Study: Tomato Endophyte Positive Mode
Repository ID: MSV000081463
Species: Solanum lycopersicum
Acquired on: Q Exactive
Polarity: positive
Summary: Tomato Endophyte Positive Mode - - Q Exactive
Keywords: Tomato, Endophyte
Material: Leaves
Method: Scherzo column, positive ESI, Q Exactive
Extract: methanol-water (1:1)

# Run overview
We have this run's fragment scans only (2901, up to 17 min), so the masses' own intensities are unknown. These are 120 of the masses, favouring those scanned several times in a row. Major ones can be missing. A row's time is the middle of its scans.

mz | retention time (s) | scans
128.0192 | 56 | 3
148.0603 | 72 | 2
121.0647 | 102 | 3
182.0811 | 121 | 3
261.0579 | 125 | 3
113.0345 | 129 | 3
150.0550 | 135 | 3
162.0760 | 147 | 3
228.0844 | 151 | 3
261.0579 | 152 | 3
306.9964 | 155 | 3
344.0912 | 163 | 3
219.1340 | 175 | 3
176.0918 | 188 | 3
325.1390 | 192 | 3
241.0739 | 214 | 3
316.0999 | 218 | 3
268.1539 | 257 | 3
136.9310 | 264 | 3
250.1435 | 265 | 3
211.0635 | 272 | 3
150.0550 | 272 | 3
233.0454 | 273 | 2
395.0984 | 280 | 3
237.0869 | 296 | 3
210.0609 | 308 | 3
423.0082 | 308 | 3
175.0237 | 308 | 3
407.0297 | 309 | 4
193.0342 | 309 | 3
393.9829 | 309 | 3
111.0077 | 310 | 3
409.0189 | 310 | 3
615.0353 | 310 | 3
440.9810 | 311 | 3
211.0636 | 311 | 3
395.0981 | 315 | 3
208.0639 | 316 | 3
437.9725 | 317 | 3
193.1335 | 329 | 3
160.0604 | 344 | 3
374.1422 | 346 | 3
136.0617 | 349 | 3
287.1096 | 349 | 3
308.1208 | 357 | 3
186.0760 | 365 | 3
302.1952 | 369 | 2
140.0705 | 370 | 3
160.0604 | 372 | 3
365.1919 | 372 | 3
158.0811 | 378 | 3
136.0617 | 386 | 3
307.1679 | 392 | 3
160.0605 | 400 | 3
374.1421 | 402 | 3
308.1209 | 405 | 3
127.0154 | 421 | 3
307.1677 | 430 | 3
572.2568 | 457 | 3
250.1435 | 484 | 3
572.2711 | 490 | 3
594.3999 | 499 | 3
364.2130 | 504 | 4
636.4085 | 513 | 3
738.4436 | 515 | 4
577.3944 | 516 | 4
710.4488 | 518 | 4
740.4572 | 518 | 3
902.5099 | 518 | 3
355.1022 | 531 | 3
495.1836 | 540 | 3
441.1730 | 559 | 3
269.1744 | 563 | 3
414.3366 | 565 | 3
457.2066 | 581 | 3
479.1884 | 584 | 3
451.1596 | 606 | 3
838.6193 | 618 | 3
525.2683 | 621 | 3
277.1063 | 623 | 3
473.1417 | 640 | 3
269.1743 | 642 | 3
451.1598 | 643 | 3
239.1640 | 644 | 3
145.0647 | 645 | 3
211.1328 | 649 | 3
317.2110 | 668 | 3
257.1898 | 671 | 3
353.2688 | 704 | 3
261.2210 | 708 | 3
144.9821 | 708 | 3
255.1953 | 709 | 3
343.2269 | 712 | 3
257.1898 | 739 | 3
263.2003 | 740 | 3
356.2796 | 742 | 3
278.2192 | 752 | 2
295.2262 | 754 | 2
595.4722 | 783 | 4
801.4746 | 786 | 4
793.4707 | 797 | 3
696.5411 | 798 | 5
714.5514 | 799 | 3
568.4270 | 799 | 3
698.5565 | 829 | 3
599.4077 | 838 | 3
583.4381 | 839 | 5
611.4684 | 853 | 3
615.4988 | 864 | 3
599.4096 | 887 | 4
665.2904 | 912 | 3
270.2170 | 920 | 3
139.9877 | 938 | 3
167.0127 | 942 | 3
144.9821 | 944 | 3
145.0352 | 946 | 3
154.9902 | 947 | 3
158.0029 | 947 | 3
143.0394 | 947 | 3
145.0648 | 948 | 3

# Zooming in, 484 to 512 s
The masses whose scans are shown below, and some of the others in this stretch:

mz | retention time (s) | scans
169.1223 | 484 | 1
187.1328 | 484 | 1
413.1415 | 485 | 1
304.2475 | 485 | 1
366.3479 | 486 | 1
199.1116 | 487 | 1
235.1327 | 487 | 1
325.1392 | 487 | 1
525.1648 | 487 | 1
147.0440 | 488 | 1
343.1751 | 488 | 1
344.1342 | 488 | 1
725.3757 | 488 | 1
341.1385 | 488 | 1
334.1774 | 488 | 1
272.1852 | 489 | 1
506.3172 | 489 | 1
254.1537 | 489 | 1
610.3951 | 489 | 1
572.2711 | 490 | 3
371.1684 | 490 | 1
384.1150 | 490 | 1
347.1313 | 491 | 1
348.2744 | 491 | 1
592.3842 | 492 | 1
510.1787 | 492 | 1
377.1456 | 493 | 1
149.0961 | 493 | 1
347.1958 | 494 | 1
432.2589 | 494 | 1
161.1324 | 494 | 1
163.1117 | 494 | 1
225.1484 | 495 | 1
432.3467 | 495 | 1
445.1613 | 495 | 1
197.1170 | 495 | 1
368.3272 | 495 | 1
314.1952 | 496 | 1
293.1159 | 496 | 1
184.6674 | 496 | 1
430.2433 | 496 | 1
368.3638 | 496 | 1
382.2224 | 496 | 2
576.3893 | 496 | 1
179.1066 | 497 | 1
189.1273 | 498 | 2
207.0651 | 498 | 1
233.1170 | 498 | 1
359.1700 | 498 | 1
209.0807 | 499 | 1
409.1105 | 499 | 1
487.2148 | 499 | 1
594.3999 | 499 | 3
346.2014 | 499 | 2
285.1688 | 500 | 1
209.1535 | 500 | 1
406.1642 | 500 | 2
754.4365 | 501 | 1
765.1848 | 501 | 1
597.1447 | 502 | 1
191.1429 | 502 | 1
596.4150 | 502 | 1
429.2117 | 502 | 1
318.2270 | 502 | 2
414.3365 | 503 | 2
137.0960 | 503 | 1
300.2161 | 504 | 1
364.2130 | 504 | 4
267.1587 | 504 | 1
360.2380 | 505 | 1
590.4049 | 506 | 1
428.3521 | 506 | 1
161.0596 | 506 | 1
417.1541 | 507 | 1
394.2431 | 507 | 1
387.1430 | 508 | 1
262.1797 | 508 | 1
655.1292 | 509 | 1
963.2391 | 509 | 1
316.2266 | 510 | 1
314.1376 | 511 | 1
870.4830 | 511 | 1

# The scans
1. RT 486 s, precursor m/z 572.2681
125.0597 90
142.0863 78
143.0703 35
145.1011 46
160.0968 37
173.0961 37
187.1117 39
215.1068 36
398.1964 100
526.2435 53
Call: Ion formula probably C26H39N5NaO8+. This ion alone may not settle the call.
Peak assignments:
  125.0597 C7H9O2+
  142.0863 C7H12NO2+
  143.0703 C7H11O3+
  145.1011 C11H13+
  160.0968 C7H14NO3+
  173.0961 C12H13O+
  187.1117 C13H15O+
  215.1068 C14H15O2+

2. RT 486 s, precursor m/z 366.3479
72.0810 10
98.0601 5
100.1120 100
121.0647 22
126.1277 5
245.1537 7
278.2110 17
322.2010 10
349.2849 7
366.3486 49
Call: Fragments with one fitting formula: 121.0647 C8H9O+, 100.1120 C6H14N+, 72.0810 C4H10N+. Ranked ion formulas (unconfirmed): C22H44N3O+ 0.13.

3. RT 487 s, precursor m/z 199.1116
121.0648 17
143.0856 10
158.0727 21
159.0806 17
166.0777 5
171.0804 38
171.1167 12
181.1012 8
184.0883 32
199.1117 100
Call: The ion is C14H15O+.
Peak assignments:
  121.0648 C8H9O+ loss of C6H6
  143.0856 C11H11+ loss of C3H4O
  158.0727 C11H10O+•
  159.0806 C11H11O+ loss of C3H4
  166.0777 C13H10+•
  171.0804 C12H11O+ loss of C2H4
  171.1167 C13H15+ loss of CO
  181.1012 C14H13+ loss of H2O
  184.0883 C13H12O+•
  199.1117 C14H15O+ (precursor)

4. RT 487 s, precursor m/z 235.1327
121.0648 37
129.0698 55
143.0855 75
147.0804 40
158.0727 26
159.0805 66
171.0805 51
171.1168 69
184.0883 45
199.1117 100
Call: The ion is C14H19O3+.
Peak assignments:
  121.0648 C8H9O+ loss of C6H10O2
  129.0698 C10H9+ loss of C4H10O3
  143.0855 C11H11+ loss of C3H8O3
  147.0804 C10H11O+ loss of C4H8O2
  158.0727 C11H10O+•
  159.0805 C11H11O+ loss of C3H8O2
  171.0805 C12H11O+
  171.1168 C13H15+ loss of CH2O2 + H2O
  184.0883 C13H12O+•
  199.1117 C14H15O+ loss of 2 H2O

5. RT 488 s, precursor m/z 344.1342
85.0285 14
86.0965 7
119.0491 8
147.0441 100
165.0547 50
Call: The ion is C15H22NO8+. Class: Organooxygen compounds.
Peak assignments:
  85.0285 C4H5O2+
  119.0491 C8H7O+
  147.0441 C9H7O2+ loss of C6H15NO6
  165.0547 C9H9O3+ loss of C6H13NO5

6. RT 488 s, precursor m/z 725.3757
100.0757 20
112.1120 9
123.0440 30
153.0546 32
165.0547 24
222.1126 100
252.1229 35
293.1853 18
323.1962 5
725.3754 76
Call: Ion formula probably C38H53N4O10+. This ion alone may not settle the call.
Peak assignments:
  100.0757 C5H10NO+
  112.1120 C7H14N+
  123.0440 C7H7O2+
  153.0546 C8H9O3+
  165.0547 C9H9O3+
  222.1126 C12H16NO3+
  252.1229 C13H18NO4+
  293.1853 C16H25N2O3+
  323.1962 C17H27N2O4+
  725.3754 C38H53N4O10+ (precursor)

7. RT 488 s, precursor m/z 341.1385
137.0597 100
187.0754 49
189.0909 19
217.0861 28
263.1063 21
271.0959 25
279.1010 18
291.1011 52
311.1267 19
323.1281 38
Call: Precursor ion composition C20H21O5+; no structure assigned.
Peak assignments:
  137.0597 C8H9O2+
  187.0754 C12H11O2+ loss of C8H10O3
  189.0909 C12H13O2+ loss of C8H8O3
  217.0861 C13H13O3+ loss of C7H8O2
  263.1063 C18H15O2+ loss of C2H6O3
  271.0959 C16H15O4+ loss of C4H6O
  279.1010 C18H15O3+ loss of C2H6O2
  291.1011 C19H15O3+
  311.1267 C19H19O4+ loss of CH2O
  323.1281 C20H19O4+ loss of H2O

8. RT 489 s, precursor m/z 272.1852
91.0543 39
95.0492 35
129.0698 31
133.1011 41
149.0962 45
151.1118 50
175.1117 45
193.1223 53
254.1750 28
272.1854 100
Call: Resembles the [M+H]+ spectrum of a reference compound (NC(CCCCCC(=O)O)CCCCC(=O)O, m/z 246.1700); the precursor differs by +C2H2. So [M+H]+ of C14H25NO4. The link is tentative.
Peak assignments:
  91.0543 C7H7+
  95.0492 C6H7O+ loss of C8H19NO3
  129.0698 C10H9+
  133.1011 C10H13+
  149.0962 C10H13O+
  151.1118 C10H15O+ loss of C4H11NO3
  175.1117 C12H15O+
  193.1223 C12H17O2+
  272.1854 C14H26NO4+ (precursor)

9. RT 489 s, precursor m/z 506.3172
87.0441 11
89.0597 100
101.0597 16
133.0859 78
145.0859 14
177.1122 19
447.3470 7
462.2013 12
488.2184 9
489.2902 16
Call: Likely formula C21H44O12 ([M+NH4]+, ion C21H48NO12+).
Ranked candidates for C21H44O12 [M+NH4]+:
  OCCOCCOCCOCCOCCOCC(O)COCCOCCOCCOCCO (in silico): 6%
  OCCOCCOCCOCCOCCOCCOCC(O)COCCOCCOCCO (in silico): 6%
  none of these: 88%
Peak assignments:
  87.0441 C4H7O2+
  89.0597 C4H9O2+
  101.0597 C5H9O2+
  133.0859 C6H13O3+
  145.0859 C7H13O3+
  177.1122 C8H17O4+
  489.2902 C21H45O12+ loss of NH3

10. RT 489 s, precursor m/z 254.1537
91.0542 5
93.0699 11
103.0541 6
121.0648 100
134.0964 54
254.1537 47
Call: The ion is C17H20NO+.
Peak assignments:
  91.0542 C7H7+ loss of C10H13NO
  93.0699 C7H9+ loss of C10H11NO
  103.0541 C8H7+ loss of C9H13NO
  121.0648 C8H9O+ loss of C9H11N
  134.0964 C9H12N+ loss of C8H8O
  254.1537 C17H20NO+ (precursor)

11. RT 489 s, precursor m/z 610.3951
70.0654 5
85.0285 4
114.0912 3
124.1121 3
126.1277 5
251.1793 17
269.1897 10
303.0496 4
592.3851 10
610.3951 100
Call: The ion is C33H56NO9+. Class: Steroids and steroid derivatives.
Peak assignments:
  70.0654 C4H8N+
  85.0285 C4H5O2+
  114.0912 C6H12NO+
  124.1121 C8H14N+
  126.1277 C8H16N+
  251.1793 C19H23+
  269.1897 C19H25O+
  303.0496 C15H11O7+
  592.3851 C33H54NO8+ loss of H2O
  610.3951 C33H56NO9+ (precursor)

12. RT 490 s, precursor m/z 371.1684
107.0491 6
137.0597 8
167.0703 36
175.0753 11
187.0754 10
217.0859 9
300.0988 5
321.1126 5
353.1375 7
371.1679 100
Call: Fragments with one fitting formula: 107.0491 C7H7O+.

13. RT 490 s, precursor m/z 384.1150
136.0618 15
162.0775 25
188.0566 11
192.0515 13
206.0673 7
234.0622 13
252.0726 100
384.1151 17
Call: Neutral formula C14H17N5O8 ([M+H]+); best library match S-N6-succinyladenosine, SMILES O=C(O)CC(Nc1ncnc2c1ncn2C1OC(CO)C(O)C1O)C(=O)O. Isomers are not excluded. Belongs to Purine nucleosides.
Peak assignments:
  136.0618 C5H6N5+ protonated adenine
  162.0775 C7H8N5+
  188.0566 C8H6N5O+ loss of C6H12O7
  192.0515 C7H6N5O2+ loss of C7H12O6
  206.0673 C8H8N5O2+ loss of C6H10O6
  234.0622 C9H8N5O3+ loss of C5H10O5
  252.0726 C9H10N5O4+ (piece *n1cnc2c(NC(CC(=O)O)C(=O)O)ncnc21)
  384.1151 C14H18N5O8+ (precursor)

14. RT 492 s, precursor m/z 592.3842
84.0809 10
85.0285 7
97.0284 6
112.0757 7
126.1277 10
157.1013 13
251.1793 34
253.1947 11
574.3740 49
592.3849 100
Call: The ion is C33H54NO8+. Class: Steroids and steroid derivatives.
Peak assignments:
  84.0809 C5H10N+
  85.0285 C4H5O2+
  97.0284 C5H5O2+
  112.0757 C6H10NO+
  126.1277 C8H16N+
  157.1013 C12H13+
  251.1793 C19H23+
  253.1947 C19H25+
  574.3740 C33H52NO7+ loss of H2O
  592.3849 C33H54NO8+ (precursor)

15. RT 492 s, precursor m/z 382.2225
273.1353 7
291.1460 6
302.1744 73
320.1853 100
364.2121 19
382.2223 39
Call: Likely formula C20H31NO6 ([M+H]+, ion C20H32NO6+).
Peak assignments:
  302.1744 C18H24NO3+
  320.1853 C18H26NO4+ loss of C2H6O2
  364.2121 C20H30NO5+ loss of H2O
  382.2223 C20H32NO6+ (precursor)

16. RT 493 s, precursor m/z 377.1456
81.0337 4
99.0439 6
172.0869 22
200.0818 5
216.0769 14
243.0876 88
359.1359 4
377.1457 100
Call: C17H20N4O6, seen as [M+H]+. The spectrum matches Riboflavin, Cc1cc2nc3c(=O)[nH]c(=O)nc-3n(CC(O)C(O)C(O)CO)c2cc1C (MSI level 2).
Peak assignments:
  81.0337 C5H5O+
  99.0439 C5H7O2+
  172.0869 C10H10N3+
  200.0818 C11H10N3O+ loss of C6H11NO5
  216.0769 C11H10N3O2+ loss of C6H11NO4
  243.0876 C12H11N4O2+ (piece *n1c2nc(=O)[nH]c(=O)c-2nc2cc(C)c(C)cc21)
  359.1359 C17H19N4O5+ loss of H2O
  377.1457 C17H21N4O6+ (precursor)

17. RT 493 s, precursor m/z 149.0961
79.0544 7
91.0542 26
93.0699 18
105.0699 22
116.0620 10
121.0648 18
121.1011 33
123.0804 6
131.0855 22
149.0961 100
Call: The ion is C10H13O+.
Peak assignments:
  79.0544 C6H7+ loss of C4H6O
  91.0542 C7H7+ loss of C3H6O
  93.0699 C7H9+ loss of C3H4O
  105.0699 C8H9+ loss of C2H4O
  116.0620 C9H8+•
  121.0648 C8H9O+ loss of C2H4
  121.1011 C9H13+ loss of CO
  123.0804 C8H11O+ loss of C2H2
  131.0855 C10H11+ loss of H2O
  149.0961 C10H13O+ (precursor)

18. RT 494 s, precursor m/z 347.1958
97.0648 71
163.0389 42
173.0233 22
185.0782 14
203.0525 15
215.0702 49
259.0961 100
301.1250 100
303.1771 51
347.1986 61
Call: Likely formula C19H26N2O4 ([M+H]+, ion C19H27N2O4+).
Peak assignments:
  97.0648 C6H9O+
  163.0389 C9H7O3+ loss of C10H20N2O
  215.0702 C13H11O3+ loss of C6H16N2O
  259.0961 C15H15O4+ loss of C4H12N2
  347.1986 C19H27N2O4+ (precursor)

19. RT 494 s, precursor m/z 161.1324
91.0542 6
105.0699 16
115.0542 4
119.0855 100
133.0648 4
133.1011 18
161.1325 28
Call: The ion is C12H17+. May be an in-source fragment.
Peak assignments:
  91.0542 C7H7+ loss of C5H10
  105.0699 C8H9+ loss of C4H8
  119.0855 C9H11+ loss of C3H6
  133.1011 C10H13+ loss of C2H4
  161.1325 C12H17+ (precursor)

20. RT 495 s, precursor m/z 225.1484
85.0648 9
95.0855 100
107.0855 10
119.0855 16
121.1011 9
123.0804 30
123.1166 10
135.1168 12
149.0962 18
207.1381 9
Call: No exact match. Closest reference: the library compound, CC(=O)CCCCC(=O)CCCCC(=O)O ([M+H-H2O]+ 211.1329), shifted by +14.0157 (+CH2). That gives C13H21O3+. The scaffold is a hypothesis.
Peak assignments:
  85.0648 C5H9O+ loss of C8H12O2
  95.0855 C7H11+ loss of C6H10O3
  107.0855 C8H11+ loss of C5H10O3
  119.0855 C9H11+ loss of C4H10O3
  121.1011 C9H13+ loss of C4H8O3
  123.0804 C8H11O+ loss of C5H10O2
  135.1168 C10H15+ loss of C3H6O3
  149.0962 C10H13O+ loss of C3H8O2
  207.1381 C13H19O2+ loss of H2O

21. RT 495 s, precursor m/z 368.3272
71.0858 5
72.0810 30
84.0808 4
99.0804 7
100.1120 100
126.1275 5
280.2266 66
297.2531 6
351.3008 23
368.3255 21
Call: The ion is C21H42N3O2+.
Peak assignments:
  71.0858 C5H11+
  72.0810 C4H10N+
  84.0808 C5H10N+
  99.0804 C6H11O+
  100.1120 C6H14N+
  126.1275 C8H16N+
  280.2266 C17H30NO2+ loss of C4H12N2
  297.2531 C17H33N2O2+ loss of C4H9N
  351.3008 C21H39N2O2+ loss of NH3
  368.3255 C21H42N3O2+ (precursor)

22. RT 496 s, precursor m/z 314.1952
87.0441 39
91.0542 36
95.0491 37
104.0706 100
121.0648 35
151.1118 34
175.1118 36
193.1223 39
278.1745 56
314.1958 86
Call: Ion formula probably C16H28NO5+. A better scan would help confirm this.
Peak assignments:
  87.0441 C4H7O2+
  91.0542 C7H7+
  95.0491 C6H7O+
  104.0706 C4H10NO2+
  121.0648 C8H9O+ loss of C8H19NO4
  151.1118 C10H15O+ loss of C6H13NO4
  193.1223 C12H17O2+ loss of C4H11NO3
  278.1745 C16H24NO3+ loss of 2 H2O
  314.1958 C16H28NO5+ (precursor)

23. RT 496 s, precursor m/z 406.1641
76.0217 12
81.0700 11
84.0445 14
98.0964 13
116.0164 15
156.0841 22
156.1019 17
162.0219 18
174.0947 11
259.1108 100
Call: Likely formula C16H27N3O7S ([M+H]+, ion C16H28N3O7S+). Class: Carboxylic acids and derivatives.
Ranked candidates for C16H27N3O7S [M+H]+:
  CCCC(CC=O)SCC(NC(=O)CCC(N)C(=O)O)C(=O)NCC(=O)O: 37%
  none of these: 63%
Peak assignments:
  76.0217 C2H6NS+
  81.0700 C6H9+
  84.0445 C4H6NO+
  98.0964 C6H12N+
  116.0164 C4H6NOS+
  156.0841 C8H14NS+
  156.1019 C8H14NO2+
  162.0219 C5H8NO3S+
  174.0947 C8H16NOS+
  259.1108 C11H19N2O3S+ loss of C5H9NO4

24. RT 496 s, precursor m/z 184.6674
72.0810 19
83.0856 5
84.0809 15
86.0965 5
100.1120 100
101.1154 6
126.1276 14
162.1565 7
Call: Unknown.

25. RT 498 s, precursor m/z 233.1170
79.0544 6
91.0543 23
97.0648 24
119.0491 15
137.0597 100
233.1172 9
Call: The ion is C14H17O3+.
Peak assignments:
  79.0544 C6H7+ loss of C8H10O3
  91.0543 C7H7+ loss of C7H10O3
  97.0648 C6H9O+ loss of C8H8O2
  119.0491 C8H7O+ loss of C6H10O2
  137.0597 C8H9O2+ loss of C6H8O
  233.1172 C14H17O3+ (precursor)

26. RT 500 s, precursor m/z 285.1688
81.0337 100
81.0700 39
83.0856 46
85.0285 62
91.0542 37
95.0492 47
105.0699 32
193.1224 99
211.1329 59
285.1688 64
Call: The ion is C15H25O5+. Class: Fatty Acyls.
Peak assignments:
  81.0337 C5H5O+
  81.0700 C6H9+
  83.0856 C6H11+
  85.0285 C4H5O2+
  91.0542 C7H7+ loss of C8H18O5
  95.0492 C6H7O+ loss of C9H18O4
  105.0699 C8H9+ loss of C7H16O5
  193.1224 C12H17O2+ loss of C3H8O3
  211.1329 C12H19O3+ loss of C3H6O2
  285.1688 C15H25O5+ (precursor)

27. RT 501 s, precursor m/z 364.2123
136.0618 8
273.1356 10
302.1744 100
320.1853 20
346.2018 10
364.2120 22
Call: The ion is C20H30NO5+.
Peak assignments:
  273.1356 C16H19NO3+•
  302.1744 C18H24NO3+ loss of C2H6O2
  320.1853 C18H26NO4+ loss of C2H4O
  346.2018 C20H28NO4+ loss of H2O
  364.2120 C20H30NO5+ (precursor)

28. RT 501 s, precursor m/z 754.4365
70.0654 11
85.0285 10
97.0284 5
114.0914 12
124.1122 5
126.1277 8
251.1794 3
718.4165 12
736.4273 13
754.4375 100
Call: Likely formula C39H63NO13 ([M+H]+, ion C39H64NO13+). Class: Steroids and steroid derivatives.
Ranked candidates for C39H63NO13 [M+H]+:
  CC1CCC2(NC1)OC1CC3C4CC=C5CC(OC6OC(CO)C(OC7OC(CO)C(O)C(O)C7O)C(O)C6O)CCC5(C)C4CC(O)C3(C)C1C2C (in silico): 15%
  none of these: 85%
Peak assignments:
  70.0654 C4H8N+
  85.0285 C4H5O2+
  97.0284 C5H5O2+
  114.0914 C6H12NO+
  124.1122 C8H14N+
  126.1277 C8H16N+
  251.1794 C19H23+
  718.4165 C39H60NO11+ loss of 2 H2O
  736.4273 C39H62NO12+ loss of H2O
  754.4375 C39H64NO13+ (precursor)

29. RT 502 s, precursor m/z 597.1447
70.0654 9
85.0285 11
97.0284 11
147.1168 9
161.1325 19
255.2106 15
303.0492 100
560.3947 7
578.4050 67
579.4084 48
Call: The ion is C26H29O16+. Class: Flavonoids.
Peak assignments:
  85.0285 C4H5O2+
  97.0284 C5H5O2+
  147.1168 C11H15+
  161.1325 C12H17+
  303.0492 C15H11O7+

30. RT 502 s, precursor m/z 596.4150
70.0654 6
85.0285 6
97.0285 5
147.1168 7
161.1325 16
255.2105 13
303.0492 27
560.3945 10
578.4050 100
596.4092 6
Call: Likely formula C33H57NO8 ([M+H]+, ion C33H58NO8+). Class: Steroids and steroid derivatives.
Ranked candidates for C33H57NO8 [M+H]+:
  Jurubin, CC(CCC1(O)OC2CC3C4CCC5CC(N)CCC5(C)C4CCC3(C)C2C1C)COC1OC(CO)C(O)C(O)C1O: 14%
  CC1CCC2(NC1)OC1CC3C4CCC5CC(OC(O)C(O)C(O)C(O)C(O)CO)CCC5(C)C4CCC3(C)C1C2C (in silico): 9%
  none of these: 77%
Peak assignments:
  70.0654 C4H8N+
  85.0285 C4H5O2+
  97.0285 C5H5O2+
  147.1168 C11H15+
  161.1325 C12H17+
  255.2105 C19H27+
  560.3945 C33H54NO6+ loss of 2 H2O
  578.4050 C33H56NO7+ loss of H2O
  596.4092 C33H58NO8+ (precursor)

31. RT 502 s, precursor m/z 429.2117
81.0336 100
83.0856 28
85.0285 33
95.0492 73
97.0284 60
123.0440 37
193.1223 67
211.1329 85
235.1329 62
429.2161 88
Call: Fragments with one fitting formula: 123.0440 C7H7O2+, 97.0284 C5H5O2+, 95.0492 C6H7O+, 85.0285 C4H5O2+, 83.0856 C6H11+, 81.0336 C5H5O+.

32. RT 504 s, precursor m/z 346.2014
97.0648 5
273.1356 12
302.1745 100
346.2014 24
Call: Appears at about the same time as scan 15, and the two masses fit one molecule, C20H31NO6, as [M+H]+ there and [M+H-2H2O]+ here. That would make the ion C20H28NO4+.
Peak assignments:
  97.0648 C6H9O+
  273.1356 C16H19NO3+•
  302.1745 C18H24NO3+ loss of C2H4O
  346.2014 C20H28NO4+ (precursor)

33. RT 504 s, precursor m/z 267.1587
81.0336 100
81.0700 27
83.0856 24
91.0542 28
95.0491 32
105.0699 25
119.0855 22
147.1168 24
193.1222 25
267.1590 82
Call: The ion is C15H23O4+.
Peak assignments:
  81.0336 C5H5O+ loss of C10H18O3
  81.0700 C6H9+ loss of C9H14O4
  83.0856 C6H11+ loss of C9H12O4
  91.0542 C7H7+ loss of C8H16O4
  95.0491 C6H7O+ loss of C9H16O3
  105.0699 C8H9+ loss of C7H14O4
  119.0855 C9H11+ loss of C6H12O4
  147.1168 C11H15+ loss of C4H8O4
  193.1222 C12H17O2+ loss of C3H6O2
  267.1590 C15H23O4+ (precursor)

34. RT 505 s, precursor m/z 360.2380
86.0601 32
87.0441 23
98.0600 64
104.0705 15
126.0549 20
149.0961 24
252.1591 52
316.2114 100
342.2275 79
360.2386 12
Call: Ion formula probably C18H34NO6+.
Peak assignments:
  86.0601 C4H8NO+
  87.0441 C4H7O2+
  98.0600 C5H8NO+
  104.0705 C4H10NO2+
  126.0549 C6H8NO2+
  149.0961 C10H13O+
  316.2114 C16H30NO5+ loss of C2H4O
  342.2275 C18H32NO5+ loss of H2O
  360.2386 C18H34NO6+ (precursor)

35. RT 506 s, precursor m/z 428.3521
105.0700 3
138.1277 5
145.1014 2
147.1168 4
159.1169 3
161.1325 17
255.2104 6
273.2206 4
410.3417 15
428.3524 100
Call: Likely formula C28H45NO2 ([M+H]+, ion C28H46NO2+). Class: Steroids and steroid derivatives.
Peak assignments:
  105.0700 C8H9+
  138.1277 C9H16N+
  145.1014 C11H13+
  147.1168 C11H15+
  159.1169 C12H15+
  161.1325 C12H17+
  255.2104 C19H27+ loss of C9H19NO2
  273.2206 C19H29O+ loss of C9H17NO
  410.3417 C28H44NO+ loss of H2O
  428.3524 C28H46NO2+ (precursor)

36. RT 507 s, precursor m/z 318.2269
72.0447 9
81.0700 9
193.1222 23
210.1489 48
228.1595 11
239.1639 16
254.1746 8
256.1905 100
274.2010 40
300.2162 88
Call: Ion formula probably C16H32NO5+.
Peak assignments:
  72.0447 C3H6NO+
  81.0700 C6H9+
  228.1595 C12H22NO3+ loss of C4H10O2
  239.1639 C14H23O3+
  254.1746 C14H24NO3+
  256.1905 C14H26NO3+ loss of C2H6O2
  274.2010 C14H28NO4+ loss of C2H4O
  300.2162 C16H30NO4+ loss of H2O

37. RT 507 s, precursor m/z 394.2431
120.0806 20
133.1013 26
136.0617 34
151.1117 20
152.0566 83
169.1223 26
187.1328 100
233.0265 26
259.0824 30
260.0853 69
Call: The ion is C18H36NO8+.
Peak assignments:
  133.1013 C10H13+
  151.1117 C10H15O+
  169.1223 C10H17O2+
  187.1328 C10H19O3+

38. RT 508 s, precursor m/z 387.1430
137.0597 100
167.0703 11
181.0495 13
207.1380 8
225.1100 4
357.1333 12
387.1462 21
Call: The ion is C21H23O7+.
Peak assignments:
  137.0597 C8H9O2+
  167.0703 C9H11O3+
  181.0495 C9H9O4+
  207.1380 C13H19O2+ loss of C8H4O5
  357.1333 C20H21O6+ loss of CH2O
  387.1462 C21H23O7+ (precursor)

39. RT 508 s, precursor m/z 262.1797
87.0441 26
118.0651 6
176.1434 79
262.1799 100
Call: The ion is C16H24NO2+.
Peak assignments:
  87.0441 C4H7O2+ loss of C12H17N
  118.0651 C8H8N+ loss of C8H16O2
  176.1434 C12H18N+ loss of C4H6O2
  262.1799 C16H24NO2+ (precursor)

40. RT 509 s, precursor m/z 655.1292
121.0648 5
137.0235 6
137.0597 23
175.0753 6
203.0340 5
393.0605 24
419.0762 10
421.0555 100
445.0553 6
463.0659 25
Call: Likely formula C31H26O16 ([M+H]+, ion C31H27O16+).
Peak assignments:
  121.0648 C8H9O+
  137.0235 C7H5O3+
  137.0597 C8H9O2+
  175.0753 C11H11O2+
  203.0340 C11H7O4+
  393.0605 C21H13O8+
  419.0762 C23H15O8+
  421.0555 C22H13O9+
  445.0553 C24H13O9+
  463.0659 C24H15O10+ loss of C7H12O6

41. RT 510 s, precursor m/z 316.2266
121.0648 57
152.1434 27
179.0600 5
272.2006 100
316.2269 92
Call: The ion is C20H30NO2+.
Peak assignments:
  121.0648 C8H9O+ loss of C12H21NO
  152.1434 C10H18N+ loss of C10H12O2
  272.2006 C18H26NO+ loss of C2H4O
  316.2269 C20H30NO2+ (precursor)

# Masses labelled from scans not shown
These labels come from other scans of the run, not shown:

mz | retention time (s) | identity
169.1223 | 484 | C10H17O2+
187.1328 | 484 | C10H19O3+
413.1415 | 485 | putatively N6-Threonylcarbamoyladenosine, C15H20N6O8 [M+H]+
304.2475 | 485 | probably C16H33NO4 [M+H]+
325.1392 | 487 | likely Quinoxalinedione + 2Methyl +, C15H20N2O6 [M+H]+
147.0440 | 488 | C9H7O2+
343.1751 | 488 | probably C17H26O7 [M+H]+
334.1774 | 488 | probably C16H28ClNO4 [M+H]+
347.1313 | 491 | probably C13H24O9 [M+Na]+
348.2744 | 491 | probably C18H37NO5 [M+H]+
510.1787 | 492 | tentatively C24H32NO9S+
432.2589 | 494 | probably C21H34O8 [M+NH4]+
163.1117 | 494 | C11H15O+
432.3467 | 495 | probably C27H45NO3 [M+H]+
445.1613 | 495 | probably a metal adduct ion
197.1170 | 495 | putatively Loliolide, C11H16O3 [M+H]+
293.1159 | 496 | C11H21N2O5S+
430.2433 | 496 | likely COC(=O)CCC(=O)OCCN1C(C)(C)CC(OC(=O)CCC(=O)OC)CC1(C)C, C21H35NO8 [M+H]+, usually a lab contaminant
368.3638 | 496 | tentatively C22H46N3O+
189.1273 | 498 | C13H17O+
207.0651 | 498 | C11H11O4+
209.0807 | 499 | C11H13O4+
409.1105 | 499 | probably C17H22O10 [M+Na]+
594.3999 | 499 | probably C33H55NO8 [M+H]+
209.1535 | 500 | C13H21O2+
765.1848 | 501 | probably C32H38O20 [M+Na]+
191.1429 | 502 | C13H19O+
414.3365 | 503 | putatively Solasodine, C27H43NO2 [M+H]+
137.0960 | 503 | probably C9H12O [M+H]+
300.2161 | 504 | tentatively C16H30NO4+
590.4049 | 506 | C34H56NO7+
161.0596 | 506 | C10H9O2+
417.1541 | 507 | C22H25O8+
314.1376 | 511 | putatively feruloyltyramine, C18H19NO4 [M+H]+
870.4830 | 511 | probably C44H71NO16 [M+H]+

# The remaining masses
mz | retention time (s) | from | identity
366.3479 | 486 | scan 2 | unknown
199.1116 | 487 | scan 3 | C14H15O+
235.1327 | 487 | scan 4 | C14H19O3+
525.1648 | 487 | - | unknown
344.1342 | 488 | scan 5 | C15H22NO8+
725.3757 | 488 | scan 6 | tentatively C38H53N4O10+
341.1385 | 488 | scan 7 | C20H21O5+
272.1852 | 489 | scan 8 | probably C14H25NO4 [M+H]+
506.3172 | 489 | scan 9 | probably C21H44O12 [M+NH4]+
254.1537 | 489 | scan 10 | C17H20NO+
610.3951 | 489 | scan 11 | C33H56NO9+
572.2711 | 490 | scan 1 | tentatively C26H39N5NaO8+
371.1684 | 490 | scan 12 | unknown
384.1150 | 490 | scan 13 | putatively S-N6-succinyladenosine, C14H17N5O8 [M+H]+
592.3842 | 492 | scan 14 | C33H54NO8+
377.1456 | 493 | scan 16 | putatively Riboflavin, C17H20N4O6 [M+H]+
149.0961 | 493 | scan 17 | C10H13O+
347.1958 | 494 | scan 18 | probably C19H26N2O4 [M+H]+
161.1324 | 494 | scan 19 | C12H17+
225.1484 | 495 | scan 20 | C13H21O3+
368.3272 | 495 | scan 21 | C21H42N3O2+
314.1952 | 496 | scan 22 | tentatively C16H28NO5+
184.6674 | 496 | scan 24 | unknown
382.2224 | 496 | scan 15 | probably C20H31NO6 [M+H]+
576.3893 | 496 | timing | probably [M+H-H2O]+ of the molecule that gives 594.3999 (C33H55NO8)
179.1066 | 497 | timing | probably [M+H-H2O]+ of the molecule that gives 197.1170 (putatively Loliolide)
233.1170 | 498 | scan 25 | C14H17O3+
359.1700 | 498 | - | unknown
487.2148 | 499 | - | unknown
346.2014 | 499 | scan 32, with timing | probably [M+H-2H2O]+ of the molecule that gives 382.2224 (C20H31NO6)
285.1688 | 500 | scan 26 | C15H25O5+
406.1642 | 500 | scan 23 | probably C16H27N3O7S [M+H]+
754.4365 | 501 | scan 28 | probably C39H63NO13 [M+H]+
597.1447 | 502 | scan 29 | C26H29O16+
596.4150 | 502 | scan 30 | probably C33H57NO8 [M+H]+
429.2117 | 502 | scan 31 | unknown
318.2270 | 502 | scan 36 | tentatively C16H32NO5+
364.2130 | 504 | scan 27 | C20H30NO5+
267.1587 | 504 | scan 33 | C15H23O4+
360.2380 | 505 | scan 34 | tentatively C18H34NO6+
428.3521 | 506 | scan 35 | probably C28H45NO2 [M+H]+
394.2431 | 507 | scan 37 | C18H36NO8+
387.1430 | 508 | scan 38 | C21H23O7+
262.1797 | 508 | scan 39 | C16H24NO2+
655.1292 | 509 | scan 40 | probably C31H26O16 [M+H]+
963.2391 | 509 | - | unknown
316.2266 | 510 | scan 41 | C20H30NO2+

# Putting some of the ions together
- At 495 s, 2 masses probably come from one molecule, putatively Loliolide (C11H16O3): 197.1170 [M+H]+ and 179.1066 [M+H-H2O]+.
- At 496 s, 2 masses probably come from one molecule, C20H31NO6: 382.2224 [M+H]+ and 346.2014 [M+H-2H2O]+.
- At 499 s, 2 masses probably come from one molecule, C33H55NO8: 594.3999 [M+H]+ and 576.3893 [M+H-H2O]+.